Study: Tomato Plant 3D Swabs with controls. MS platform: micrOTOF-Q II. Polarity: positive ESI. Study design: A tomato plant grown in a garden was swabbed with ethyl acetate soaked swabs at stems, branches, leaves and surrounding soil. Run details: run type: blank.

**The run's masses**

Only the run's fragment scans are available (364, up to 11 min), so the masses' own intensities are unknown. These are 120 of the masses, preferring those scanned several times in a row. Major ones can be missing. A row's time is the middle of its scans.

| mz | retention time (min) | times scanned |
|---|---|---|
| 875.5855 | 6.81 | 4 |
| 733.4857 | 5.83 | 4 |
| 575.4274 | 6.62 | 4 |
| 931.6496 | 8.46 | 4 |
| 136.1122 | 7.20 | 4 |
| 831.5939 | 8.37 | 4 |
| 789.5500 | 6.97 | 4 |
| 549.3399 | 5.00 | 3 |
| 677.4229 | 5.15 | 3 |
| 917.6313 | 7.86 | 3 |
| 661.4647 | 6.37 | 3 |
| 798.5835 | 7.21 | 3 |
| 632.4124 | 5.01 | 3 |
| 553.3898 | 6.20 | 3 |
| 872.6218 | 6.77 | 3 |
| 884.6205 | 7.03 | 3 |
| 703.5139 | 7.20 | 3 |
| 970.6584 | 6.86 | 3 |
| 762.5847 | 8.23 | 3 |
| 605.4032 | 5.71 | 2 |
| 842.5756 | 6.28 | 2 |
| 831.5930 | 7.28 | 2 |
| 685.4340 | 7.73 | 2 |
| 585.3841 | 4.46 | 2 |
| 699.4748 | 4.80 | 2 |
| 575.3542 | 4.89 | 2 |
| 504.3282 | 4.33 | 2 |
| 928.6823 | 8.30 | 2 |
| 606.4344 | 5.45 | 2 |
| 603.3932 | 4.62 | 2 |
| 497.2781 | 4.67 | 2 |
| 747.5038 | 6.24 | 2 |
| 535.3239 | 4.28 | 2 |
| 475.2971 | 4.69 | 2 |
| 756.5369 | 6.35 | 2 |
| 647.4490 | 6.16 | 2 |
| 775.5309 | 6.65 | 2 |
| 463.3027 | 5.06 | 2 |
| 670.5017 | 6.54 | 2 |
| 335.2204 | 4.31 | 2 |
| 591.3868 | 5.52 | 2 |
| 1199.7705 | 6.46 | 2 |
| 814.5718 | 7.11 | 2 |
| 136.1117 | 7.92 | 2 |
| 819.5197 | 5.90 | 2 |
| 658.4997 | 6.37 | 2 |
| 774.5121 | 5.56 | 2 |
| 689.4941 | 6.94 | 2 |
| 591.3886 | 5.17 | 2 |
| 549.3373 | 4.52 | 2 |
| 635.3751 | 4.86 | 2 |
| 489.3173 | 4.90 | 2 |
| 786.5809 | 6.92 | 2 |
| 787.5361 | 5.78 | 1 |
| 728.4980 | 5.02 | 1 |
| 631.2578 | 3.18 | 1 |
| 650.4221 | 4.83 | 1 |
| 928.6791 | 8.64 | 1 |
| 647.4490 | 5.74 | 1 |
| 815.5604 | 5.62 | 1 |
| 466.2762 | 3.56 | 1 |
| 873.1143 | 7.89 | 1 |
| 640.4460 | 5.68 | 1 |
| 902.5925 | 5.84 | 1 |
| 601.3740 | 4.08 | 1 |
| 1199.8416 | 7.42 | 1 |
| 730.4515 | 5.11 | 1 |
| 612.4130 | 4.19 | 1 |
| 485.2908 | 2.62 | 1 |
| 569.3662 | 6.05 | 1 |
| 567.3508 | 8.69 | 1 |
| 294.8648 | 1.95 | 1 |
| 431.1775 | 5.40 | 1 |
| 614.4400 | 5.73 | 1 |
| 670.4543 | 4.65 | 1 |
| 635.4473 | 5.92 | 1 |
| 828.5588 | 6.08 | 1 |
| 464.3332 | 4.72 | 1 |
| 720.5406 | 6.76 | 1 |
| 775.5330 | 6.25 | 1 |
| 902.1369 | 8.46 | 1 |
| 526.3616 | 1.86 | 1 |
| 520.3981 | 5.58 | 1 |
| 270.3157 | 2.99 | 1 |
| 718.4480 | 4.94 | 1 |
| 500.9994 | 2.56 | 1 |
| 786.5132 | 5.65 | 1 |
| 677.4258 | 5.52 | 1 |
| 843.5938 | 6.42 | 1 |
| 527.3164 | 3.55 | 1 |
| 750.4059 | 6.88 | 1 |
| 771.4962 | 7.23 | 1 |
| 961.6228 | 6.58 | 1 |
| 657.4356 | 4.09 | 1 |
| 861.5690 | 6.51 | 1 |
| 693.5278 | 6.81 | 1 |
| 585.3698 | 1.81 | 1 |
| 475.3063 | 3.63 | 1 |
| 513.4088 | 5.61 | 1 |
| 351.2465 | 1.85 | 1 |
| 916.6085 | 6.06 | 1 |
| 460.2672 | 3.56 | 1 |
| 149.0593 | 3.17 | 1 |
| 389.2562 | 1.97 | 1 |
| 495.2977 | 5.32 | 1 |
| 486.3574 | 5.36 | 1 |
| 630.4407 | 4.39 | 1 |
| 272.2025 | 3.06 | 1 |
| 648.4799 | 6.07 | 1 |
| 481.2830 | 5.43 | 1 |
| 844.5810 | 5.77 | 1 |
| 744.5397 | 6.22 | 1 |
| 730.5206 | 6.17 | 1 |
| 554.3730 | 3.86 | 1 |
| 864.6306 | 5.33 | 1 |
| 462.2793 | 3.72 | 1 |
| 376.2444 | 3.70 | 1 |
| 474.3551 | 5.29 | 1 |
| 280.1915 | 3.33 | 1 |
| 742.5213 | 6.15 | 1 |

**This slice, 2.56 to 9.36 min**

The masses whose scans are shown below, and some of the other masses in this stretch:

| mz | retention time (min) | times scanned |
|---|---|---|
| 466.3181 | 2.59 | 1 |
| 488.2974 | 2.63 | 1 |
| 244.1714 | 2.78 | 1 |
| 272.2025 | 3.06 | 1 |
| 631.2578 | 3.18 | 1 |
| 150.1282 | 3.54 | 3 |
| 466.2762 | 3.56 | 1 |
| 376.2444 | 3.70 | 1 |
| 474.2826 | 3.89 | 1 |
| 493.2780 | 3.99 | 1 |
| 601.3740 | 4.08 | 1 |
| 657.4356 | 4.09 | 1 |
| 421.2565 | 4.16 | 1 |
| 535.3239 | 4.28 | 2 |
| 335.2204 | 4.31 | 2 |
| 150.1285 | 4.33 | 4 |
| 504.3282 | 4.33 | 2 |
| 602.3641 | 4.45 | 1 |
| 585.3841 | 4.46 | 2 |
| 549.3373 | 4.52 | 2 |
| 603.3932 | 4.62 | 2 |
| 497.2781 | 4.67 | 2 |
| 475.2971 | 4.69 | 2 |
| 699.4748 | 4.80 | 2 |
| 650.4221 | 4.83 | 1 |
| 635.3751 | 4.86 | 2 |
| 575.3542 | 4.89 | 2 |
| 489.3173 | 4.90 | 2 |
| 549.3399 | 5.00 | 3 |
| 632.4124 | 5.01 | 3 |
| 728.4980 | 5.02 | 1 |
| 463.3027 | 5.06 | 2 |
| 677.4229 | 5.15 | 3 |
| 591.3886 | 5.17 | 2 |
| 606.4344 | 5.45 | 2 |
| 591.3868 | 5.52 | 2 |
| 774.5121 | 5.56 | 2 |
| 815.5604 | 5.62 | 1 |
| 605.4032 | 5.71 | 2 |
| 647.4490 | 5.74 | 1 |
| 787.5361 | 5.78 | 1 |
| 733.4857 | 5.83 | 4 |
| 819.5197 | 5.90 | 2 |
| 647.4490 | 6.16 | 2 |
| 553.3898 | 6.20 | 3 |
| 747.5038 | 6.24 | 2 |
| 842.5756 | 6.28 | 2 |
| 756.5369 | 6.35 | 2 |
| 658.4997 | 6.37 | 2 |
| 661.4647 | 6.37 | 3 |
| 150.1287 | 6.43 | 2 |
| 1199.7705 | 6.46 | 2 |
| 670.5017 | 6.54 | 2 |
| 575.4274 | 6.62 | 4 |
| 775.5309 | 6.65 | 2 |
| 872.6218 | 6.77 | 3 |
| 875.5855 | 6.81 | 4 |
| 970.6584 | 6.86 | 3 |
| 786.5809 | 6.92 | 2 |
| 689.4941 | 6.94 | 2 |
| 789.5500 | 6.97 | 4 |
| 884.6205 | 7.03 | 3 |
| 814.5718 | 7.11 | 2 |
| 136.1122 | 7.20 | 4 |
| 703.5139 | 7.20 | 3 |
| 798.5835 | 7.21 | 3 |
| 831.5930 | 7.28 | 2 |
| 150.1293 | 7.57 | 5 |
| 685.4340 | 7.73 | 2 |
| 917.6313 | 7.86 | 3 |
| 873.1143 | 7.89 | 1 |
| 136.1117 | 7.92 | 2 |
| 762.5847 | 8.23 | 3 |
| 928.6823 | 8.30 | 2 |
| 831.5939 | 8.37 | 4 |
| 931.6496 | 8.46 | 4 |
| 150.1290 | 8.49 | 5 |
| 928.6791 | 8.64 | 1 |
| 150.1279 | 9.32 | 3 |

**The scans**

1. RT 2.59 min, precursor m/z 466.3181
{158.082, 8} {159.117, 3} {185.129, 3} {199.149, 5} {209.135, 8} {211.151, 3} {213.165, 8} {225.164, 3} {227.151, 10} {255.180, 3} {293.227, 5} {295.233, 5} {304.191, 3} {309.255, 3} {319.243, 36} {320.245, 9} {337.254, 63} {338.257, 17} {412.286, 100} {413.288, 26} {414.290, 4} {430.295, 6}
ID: [M+H]+ of C26H43NO6; best candidate, uncertain: glycocholic acid, CC(CCC(=O)NCC(=O)O)C1CCC2C3C(O)CC4CC(O)CCC4(C)C3CC(O)C12C. Class: Steroids and steroid derivatives.
Chance of each structure for C26H43NO6 [M+H]+:
  57% glycocholic acid, CC(CCC(=O)NCC(=O)O)C1CCC2C3C(O)CC4CC(O)CCC4(C)C3CC(O)C12C
  6% CC(CCC(=O)NCC(=O)O)C1CCC2C3(O)CCC4CC(O)CCC4(C)C3CC(O)C12C
  37% something else
Peak assignments:
  m/z 430.295 C26H40NO4+ loss of 2 H2O
  m/z 412.286 C26H38NO3+ loss of 3 H2O
  m/z 337.254 C24H33O+
  m/z 319.243 C24H31+
  m/z 213.165 C16H21+
  m/z 209.135 C16H17+
  m/z 199.149 C15H19+
  m/z 158.082 C7H12NO3+

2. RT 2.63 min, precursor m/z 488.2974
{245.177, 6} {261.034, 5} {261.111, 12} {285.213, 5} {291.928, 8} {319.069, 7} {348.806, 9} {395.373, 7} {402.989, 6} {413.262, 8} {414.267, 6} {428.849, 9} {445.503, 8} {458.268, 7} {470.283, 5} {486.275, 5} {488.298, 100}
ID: Appears at about the same time as scan 1, and the two masses fit one molecule, C26H43NO6, as [M+H]+ there and [M+Na]+ here. So this ion is probably C26H43NNaO6+.

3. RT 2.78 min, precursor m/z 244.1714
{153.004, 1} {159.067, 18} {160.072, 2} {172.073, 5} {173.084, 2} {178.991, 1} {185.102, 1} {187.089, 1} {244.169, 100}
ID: Best ion formula, uncertain: C16H22NO+. A better scan would help confirm this.

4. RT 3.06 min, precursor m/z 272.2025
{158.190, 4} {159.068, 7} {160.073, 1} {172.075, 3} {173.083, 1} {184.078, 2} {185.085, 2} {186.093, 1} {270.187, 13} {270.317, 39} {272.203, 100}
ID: Best ion formula, uncertain: C18H26NO+. This spectrum alone may not be enough to confirm it.

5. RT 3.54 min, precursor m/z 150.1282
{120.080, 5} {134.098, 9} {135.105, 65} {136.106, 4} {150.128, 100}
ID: Best ion formula, uncertain: C10H16N+.
Peak assignments:
  m/z 150.128 C10H16N+ precursor
  m/z 134.098 C9H12N+ loss of CH4
  m/z 120.080 C8H10N+ loss of C2H6

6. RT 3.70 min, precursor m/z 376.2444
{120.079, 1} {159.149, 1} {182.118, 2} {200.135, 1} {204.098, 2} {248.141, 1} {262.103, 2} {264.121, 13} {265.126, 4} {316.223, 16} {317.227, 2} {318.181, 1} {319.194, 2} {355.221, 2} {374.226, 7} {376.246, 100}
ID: Best ion formula, uncertain: C20H35NNaO4+. A better scan would help confirm this.
Peak assignments:
  m/z 376.246 C20H35NNaO4+ precursor
  m/z 316.223 C18H31NNaO2+ loss of C2H4O2
  m/z 264.121 C12H19NNaO4+
  m/z 120.079 C6H11NNa+

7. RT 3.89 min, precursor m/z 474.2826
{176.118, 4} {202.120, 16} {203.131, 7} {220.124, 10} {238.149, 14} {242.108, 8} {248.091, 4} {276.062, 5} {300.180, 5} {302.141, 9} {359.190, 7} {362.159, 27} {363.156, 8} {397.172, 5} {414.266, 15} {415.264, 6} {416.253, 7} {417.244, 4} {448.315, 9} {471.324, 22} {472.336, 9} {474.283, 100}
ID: Best ion formula, uncertain: C25H41NNaO6+. A better scan would help confirm this.
Peak assignments:
  m/z 474.283 C25H41NNaO6+ precursor
  m/z 362.159 C17H25NNaO6+
  m/z 302.141 C15H21NNaO4+
  m/z 202.120 C11H17NNaO+

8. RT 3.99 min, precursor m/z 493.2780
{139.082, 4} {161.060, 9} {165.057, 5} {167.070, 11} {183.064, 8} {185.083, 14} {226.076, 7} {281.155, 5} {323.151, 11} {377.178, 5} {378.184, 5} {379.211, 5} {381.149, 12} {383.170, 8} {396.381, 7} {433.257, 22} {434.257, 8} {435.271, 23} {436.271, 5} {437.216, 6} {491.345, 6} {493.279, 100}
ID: Best ion formula, uncertain: C25H42NaO8+.
Chance of each structure for C25H42O8 [M+Na]+:
  8% COC(=O)C(C)=CC=CC(C)C(O)C(C)C1OC(CC(OC)OC)C(C)C(OC(C)=O)C1C
  5% COC(=O)C(C)=CC=CC(C)C(OC(C)=O)C(C)C1OC(CC(OC)OC)C(C)C(O)C1C
  87% something else
Peak assignments:
  m/z 493.279 C25H42NaO8+ precursor
  m/z 437.216 C21H34NaO8+ loss of C4H8
  m/z 433.257 C23H38NaO6+ loss of C2H4O2
  m/z 185.083 C9H13O4+
  m/z 165.057 C9H9O3+
  m/z 161.060 C10H9O2+

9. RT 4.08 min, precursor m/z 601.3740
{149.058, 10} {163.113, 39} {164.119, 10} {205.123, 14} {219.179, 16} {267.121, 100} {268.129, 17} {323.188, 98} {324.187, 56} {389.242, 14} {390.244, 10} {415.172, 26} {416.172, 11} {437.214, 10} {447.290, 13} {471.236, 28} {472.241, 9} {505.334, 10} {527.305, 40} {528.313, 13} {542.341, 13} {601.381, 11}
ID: Likely formula C35H52O8 ([M+H]+, ion C35H53O8+). Class: Benzene and substituted derivatives.
Chance of each structure for C35H52O8 [M+H]+:
  12% CC(C)(C)c1cc(CCC(=O)OCC(CO)(CO)COC(=O)CCc2cc(C(C)(C)C)c(O)c(C(C)(C)C)c2)ccc1O (in silico)
  88% something else
Peak assignments:
  m/z 601.381 C35H53O8+ precursor
  m/z 527.305 C31H43O7+ loss of C4H10O
  m/z 505.334 C33H45O4+
  m/z 471.236 C27H35O7+
  m/z 437.214 C23H33O8+
  m/z 323.188 C18H27O5+
  m/z 267.121 C14H19O5+
  m/z 205.123 C13H17O2+
  m/z 163.113 C11H15O+

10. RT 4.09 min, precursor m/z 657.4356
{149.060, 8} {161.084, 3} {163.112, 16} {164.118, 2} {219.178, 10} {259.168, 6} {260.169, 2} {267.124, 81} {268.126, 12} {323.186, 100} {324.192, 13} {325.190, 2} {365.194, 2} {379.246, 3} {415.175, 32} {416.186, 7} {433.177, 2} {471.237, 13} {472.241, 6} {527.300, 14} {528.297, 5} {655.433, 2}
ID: [M+H]+ of C39H60O8; best candidate, uncertain: CC(C)(C)c1cc(CCC(=O)OCC(CO)(CO)COC(=O)CCc2cc(C(C)(C)C)c(O)c(C(C)(C)C)c2)cc(C(C)(C)C)c1O. Class: Benzene and substituted derivatives.
Chance of each structure for C39H60O8 [M+H]+:
  65% CC(C)(C)c1cc(CCC(=O)OCC(CO)(CO)COC(=O)CCc2cc(C(C)(C)C)c(O)c(C(C)(C)C)c2)cc(C(C)(C)C)c1O
  7% CC(C)(C)c1cc(CCC(=O)OCC(C)(COC(=O)CCc2cc(C(C)(C)C)c(O)c(C(C)(C)C)c2)C(O)O)cc(C(C)(C)C)c1O
  28% something else
Peak assignments:
  m/z 527.300 C31H43O7+
  m/z 471.237 C27H35O7+
  m/z 415.175 C23H27O7+
  m/z 323.186 C18H27O5+
  m/z 267.124 C14H19O5+
  m/z 259.168 C17H23O2+
  m/z 219.178 C15H23O+
  m/z 163.112 C11H15O+
  m/z 149.060 C9H9O2+

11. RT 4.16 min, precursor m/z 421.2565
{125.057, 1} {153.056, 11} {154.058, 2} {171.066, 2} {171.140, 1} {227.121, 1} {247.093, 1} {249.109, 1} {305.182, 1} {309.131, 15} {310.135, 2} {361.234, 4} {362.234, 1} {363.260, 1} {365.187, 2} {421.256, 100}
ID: Likely formula C22H38O6 ([M+Na]+, ion C22H38NaO6+).
Peak assignments:
  m/z 421.256 C22H38NaO6+ precursor
  m/z 361.234 C20H34NaO4+ loss of C2H4O2
  m/z 309.131 C14H22NaO6+
  m/z 249.109 C12H18NaO4+
  m/z 247.093 C12H16NaO4+
  m/z 153.056 C8H9O3+
  m/z 125.057 C5H10NaO2+

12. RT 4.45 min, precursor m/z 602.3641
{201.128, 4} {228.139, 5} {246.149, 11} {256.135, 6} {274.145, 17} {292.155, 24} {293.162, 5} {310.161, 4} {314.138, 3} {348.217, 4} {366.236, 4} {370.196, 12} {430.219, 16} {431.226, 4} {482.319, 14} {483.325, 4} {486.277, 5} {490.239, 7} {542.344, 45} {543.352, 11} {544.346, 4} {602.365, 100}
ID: Best ion formula, uncertain: C32H53NNaO8+.
Peak assignments:
  m/z 602.365 C32H53NNaO8+ precursor
  m/z 542.344 C30H49NNaO6+ loss of C2H4O2
  m/z 490.239 C24H37NNaO8+
  m/z 482.319 C26H44NO7+
  m/z 430.219 C22H33NNaO6+
  m/z 293.162 C13H25O7+

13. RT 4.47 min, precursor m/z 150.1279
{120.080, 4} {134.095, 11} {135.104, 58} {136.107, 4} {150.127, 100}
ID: Best ion formula, uncertain: C10H16N+.
Peak assignments:
  m/z 150.127 C10H16N+ precursor
  m/z 134.095 C9H12N+ loss of CH4
  m/z 120.080 C8H10N+ loss of C2H6

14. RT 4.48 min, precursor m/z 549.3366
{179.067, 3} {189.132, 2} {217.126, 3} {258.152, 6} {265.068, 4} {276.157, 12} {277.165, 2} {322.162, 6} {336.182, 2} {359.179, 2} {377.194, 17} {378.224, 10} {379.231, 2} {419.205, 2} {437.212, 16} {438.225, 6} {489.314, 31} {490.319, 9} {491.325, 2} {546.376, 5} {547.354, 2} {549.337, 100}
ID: Best ion formula, uncertain: C29H50NaO8+.
Peak assignments:
  m/z 549.337 C29H50NaO8+ precursor
  m/z 437.212 C21H34NaO8+
  m/z 419.205 C21H32NaO7+
  m/z 379.231 C18H35O8+
  m/z 377.194 C19H30NaO6+
  m/z 277.165 C13H25O6+
  m/z 217.126 C14H17O2+
  m/z 179.067 C8H12NaO3+

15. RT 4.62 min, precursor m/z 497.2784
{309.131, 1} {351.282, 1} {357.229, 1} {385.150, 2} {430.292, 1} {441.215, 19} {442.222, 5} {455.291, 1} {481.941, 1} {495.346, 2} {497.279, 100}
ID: [M+Na]+ of C28H43O4P; best candidate, uncertain: bis(2,4-ditert-butylphenyl) hydrogen phosphate, CC(C)(C)c1ccc(OP(=O)(O)Oc2ccc(C(C)(C)C)cc2C(C)(C)C)c(C(C)(C)C)c1. Class: Organic phosphoric acids and derivatives. This ion alone may not settle the call.
Peak assignments:
  m/z 497.279 C28H43NaO4P+ precursor
  m/z 441.215 C24H35NaO4P+ loss of C4H8

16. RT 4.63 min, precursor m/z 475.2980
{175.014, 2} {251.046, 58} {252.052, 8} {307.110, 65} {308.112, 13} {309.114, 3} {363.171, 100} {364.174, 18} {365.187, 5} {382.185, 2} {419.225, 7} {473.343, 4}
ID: Comes out with scan 15, and together they fit one molecule, C28H43O4P, as [M+Na]+ there and [M+H]+ here. The ion is then C28H44O4P+.
Peak assignments:
  m/z 365.187 C20H30O4P+
  m/z 363.171 C20H28O4P+
  m/z 307.110 C16H20O4P+
  m/z 251.046 C12H12O4P+

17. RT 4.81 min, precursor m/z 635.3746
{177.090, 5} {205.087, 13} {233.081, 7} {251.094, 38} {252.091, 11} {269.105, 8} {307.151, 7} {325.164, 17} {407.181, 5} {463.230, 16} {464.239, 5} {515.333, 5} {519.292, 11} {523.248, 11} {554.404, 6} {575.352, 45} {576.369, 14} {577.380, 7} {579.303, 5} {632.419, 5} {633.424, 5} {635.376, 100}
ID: Best ion formula, uncertain: C33H56NaO10+. A better scan would help confirm this.
Peak assignments:
  m/z 635.376 C33H56NaO10+ precursor
  m/z 575.352 C31H52NaO8+ loss of C2H4O2
  m/z 523.248 C25H40NaO10+
  m/z 519.292 C27H44NaO8+
  m/z 515.333 C29H48NaO6+
  m/z 463.230 C23H36NaO8+
  m/z 269.105 C13H17O6+
  m/z 251.094 C13H15O5+

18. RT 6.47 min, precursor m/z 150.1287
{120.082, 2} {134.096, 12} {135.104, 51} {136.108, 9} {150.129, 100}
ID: Best ion formula, uncertain: C10H16N+. A better scan would help confirm this.
Peak assignments:
  m/z 150.129 C10H16N+ precursor
  m/z 134.096 C9H12N+ loss of CH4

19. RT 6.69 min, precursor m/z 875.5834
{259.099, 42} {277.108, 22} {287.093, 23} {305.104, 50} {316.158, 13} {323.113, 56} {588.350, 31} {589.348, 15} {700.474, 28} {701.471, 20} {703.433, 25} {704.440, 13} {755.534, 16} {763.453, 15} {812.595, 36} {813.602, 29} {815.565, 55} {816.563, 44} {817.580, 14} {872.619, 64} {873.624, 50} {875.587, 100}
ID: Best ion formula, uncertain: C48H84NaO12+.
Peak assignments:
  m/z 875.587 C48H84NaO12+ precursor
  m/z 815.565 C46H80NaO10+ loss of C2H4O2
  m/z 701.471 C39H66NaO9+
  m/z 259.099 C15H15O4+

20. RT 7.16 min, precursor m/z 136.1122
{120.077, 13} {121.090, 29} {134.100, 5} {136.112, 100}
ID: The ion is C9H14N+. A better scan would help confirm this.

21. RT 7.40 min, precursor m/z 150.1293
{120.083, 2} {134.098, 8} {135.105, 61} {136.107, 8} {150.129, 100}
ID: Best ion formula, uncertain: C10H16N+. A better scan would help confirm this.
Peak assignments:
  m/z 150.129 C10H16N+ precursor
  m/z 134.098 C9H12N+ loss of CH4

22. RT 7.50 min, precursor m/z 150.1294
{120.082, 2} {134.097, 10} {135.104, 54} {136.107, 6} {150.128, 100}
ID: Best ion formula, uncertain: C10H16N+.
Peak assignments:
  m/z 150.128 C10H16N+ precursor
  m/z 134.097 C9H12N+ loss of CH4

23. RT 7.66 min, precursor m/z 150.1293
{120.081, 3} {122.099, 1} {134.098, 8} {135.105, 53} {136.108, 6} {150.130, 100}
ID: Best ion formula, uncertain: C10H16N+. A better scan would help confirm this.
Peak assignments:
  m/z 150.130 C10H16N+ precursor
  m/z 134.098 C9H12N+ loss of CH4
  m/z 120.081 C8H10N+ loss of C2H6

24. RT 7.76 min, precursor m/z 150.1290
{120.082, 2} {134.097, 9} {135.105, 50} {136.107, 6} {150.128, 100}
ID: Best ion formula, uncertain: C10H16N+.
Peak assignments:
  m/z 150.128 C10H16N+ precursor
  m/z 134.097 C9H12N+ loss of CH4
  m/z 120.082 C8H10N+ loss of C2H6

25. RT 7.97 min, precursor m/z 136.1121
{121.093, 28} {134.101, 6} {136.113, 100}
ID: Best ion formula, uncertain: C9H14N+. A better scan would help confirm this.

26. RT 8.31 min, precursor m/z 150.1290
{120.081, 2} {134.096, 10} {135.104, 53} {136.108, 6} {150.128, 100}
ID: Best ion formula, uncertain: C10H16N+.
Peak assignments:
  m/z 150.128 C10H16N+ precursor
  m/z 134.096 C9H12N+ loss of CH4

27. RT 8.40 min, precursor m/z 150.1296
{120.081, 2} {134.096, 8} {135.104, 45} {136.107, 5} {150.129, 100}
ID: Best ion formula, uncertain: C10H16N+.
Peak assignments:
  m/z 150.129 C10H16N+ precursor
  m/z 134.096 C9H12N+ loss of CH4

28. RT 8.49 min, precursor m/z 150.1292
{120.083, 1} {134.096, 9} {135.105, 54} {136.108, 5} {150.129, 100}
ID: Best ion formula, uncertain: C10H16N+.
Peak assignments:
  m/z 150.129 C10H16N+ precursor
  m/z 134.096 C9H12N+ loss of CH4

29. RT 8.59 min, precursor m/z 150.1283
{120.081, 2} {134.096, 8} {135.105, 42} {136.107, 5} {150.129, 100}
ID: Best ion formula, uncertain: C10H16N+.
Peak assignments:
  m/z 150.129 C10H16N+ precursor
  m/z 134.096 C9H12N+ loss of CH4
  m/z 120.081 C8H10N+ loss of C2H6

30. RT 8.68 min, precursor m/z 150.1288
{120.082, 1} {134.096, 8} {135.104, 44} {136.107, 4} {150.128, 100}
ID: Best ion formula, uncertain: C10H16N+.
Peak assignments:
  m/z 150.128 C10H16N+ precursor
  m/z 134.096 C9H12N+ loss of CH4

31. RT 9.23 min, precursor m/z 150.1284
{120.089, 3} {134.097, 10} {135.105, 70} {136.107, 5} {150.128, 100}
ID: Best ion formula, uncertain: C10H16N+.
Peak assignments:
  m/z 150.128 C10H16N+ precursor
  m/z 134.097 C9H12N+ loss of CH4

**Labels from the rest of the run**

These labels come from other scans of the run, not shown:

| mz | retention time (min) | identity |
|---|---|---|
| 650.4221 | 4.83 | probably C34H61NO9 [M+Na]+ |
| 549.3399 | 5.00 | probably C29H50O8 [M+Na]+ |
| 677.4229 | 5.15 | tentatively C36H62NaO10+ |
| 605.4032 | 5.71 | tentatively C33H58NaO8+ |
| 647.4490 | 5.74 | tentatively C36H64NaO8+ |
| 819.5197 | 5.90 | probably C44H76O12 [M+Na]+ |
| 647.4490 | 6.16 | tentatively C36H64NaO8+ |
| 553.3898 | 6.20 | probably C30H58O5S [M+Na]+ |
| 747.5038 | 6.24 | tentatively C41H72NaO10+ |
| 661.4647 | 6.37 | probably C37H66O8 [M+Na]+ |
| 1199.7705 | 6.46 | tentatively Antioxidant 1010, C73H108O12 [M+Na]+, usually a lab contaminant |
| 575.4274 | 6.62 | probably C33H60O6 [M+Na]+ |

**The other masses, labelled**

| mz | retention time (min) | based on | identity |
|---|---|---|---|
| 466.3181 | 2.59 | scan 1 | tentatively glycocholic acid, C26H43NO6 [M+H]+ |
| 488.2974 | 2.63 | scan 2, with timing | probably [M+Na]+ of the molecule that gives 466.3181 (tentatively glycocholic acid) |
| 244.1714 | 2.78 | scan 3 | tentatively C16H22NO+ |
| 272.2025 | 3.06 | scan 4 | tentatively C18H26NO+ |
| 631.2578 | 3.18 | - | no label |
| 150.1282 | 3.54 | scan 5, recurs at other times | tentatively C10H16N+ (perhaps background, or a peak's tail) |
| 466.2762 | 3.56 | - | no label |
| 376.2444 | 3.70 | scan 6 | tentatively C20H35NNaO4+ |
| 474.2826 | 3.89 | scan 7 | tentatively C25H41NNaO6+ |
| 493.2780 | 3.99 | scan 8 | tentatively C25H42NaO8+ |
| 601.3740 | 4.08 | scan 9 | probably C35H52O8 [M+H]+ |
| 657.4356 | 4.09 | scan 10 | tentatively CC(C)(C)c1cc(CCC(=O)OCC(CO)(CO)COC(=O)CCc2cc(C(C)(C)C)c(O)c(C(C)(C)C)c2)cc(C(C)(C)C)c1O, C39H60O8 [M+H]+, usually a lab contaminant |
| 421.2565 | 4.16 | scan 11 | probably C22H38O6 [M+Na]+ |
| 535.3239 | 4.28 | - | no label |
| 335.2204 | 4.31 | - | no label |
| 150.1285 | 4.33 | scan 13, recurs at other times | tentatively C10H16N+ (perhaps background, or a peak's tail) |
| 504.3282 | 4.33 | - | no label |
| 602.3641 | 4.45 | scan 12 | tentatively C32H53NNaO8+ |
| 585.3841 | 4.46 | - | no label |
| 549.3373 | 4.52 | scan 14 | tentatively C29H50NaO8+ |
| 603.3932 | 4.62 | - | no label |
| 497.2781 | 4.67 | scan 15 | tentatively bis(2,4-ditert-butylphenyl) hydrogen phosphate, C28H43O4P [M+Na]+, usually a lab contaminant |
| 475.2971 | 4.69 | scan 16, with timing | probably [M+H]+ of the molecule that gives 497.2781 (C28H43O4P), usually a lab contaminant |
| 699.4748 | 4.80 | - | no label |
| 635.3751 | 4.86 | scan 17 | tentatively C33H56NaO10+ |
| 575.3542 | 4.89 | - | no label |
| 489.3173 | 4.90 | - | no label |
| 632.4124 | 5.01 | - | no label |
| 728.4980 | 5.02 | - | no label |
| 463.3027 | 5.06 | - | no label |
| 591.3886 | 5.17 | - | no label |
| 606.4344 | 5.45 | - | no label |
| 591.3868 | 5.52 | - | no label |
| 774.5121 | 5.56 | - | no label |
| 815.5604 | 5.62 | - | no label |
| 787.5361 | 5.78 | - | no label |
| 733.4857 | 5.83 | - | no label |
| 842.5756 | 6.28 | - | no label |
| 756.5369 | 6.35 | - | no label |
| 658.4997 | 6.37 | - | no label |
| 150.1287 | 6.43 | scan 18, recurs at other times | tentatively C10H16N+ (perhaps background, or a peak's tail) |
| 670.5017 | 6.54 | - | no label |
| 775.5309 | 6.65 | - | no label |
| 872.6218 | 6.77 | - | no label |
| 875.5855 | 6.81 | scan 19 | tentatively C48H84NaO12+ |
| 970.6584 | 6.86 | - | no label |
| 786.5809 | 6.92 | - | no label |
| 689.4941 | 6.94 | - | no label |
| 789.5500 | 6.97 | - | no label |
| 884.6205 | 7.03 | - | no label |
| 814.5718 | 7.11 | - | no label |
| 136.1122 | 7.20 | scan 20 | probably C9H14N+ |
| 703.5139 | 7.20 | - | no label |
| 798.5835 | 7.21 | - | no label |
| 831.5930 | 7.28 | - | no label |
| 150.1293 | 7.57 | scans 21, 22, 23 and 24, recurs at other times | tentatively C10H16N+ (perhaps background, or a peak's tail) |
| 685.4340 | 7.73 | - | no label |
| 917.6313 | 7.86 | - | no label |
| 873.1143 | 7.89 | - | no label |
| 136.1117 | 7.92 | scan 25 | tentatively C9H14N+ |
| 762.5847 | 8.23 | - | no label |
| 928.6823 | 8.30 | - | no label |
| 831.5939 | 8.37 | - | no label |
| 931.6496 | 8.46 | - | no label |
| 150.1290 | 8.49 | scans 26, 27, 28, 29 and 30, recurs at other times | tentatively C10H16N+ (perhaps background, or a peak's tail) |
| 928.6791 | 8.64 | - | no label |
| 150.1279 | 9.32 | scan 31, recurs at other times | tentatively C10H16N+ (perhaps background, or a peak's tail) |

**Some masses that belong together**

- At 2.59 min, 2 masses probably come from one molecule, tentatively glycocholic acid (C26H43NO6): 466.3181 [M+H]+ and 488.2974 [M+Na]+.
- At 4.67 min, 2 masses probably come from one molecule, tentatively bis(2,4-ditert-butylphenyl) hydrogen phosphate (C28H43O4P), usually a lab contaminant: 497.2781 [M+Na]+ and 475.2971 [M+H]+.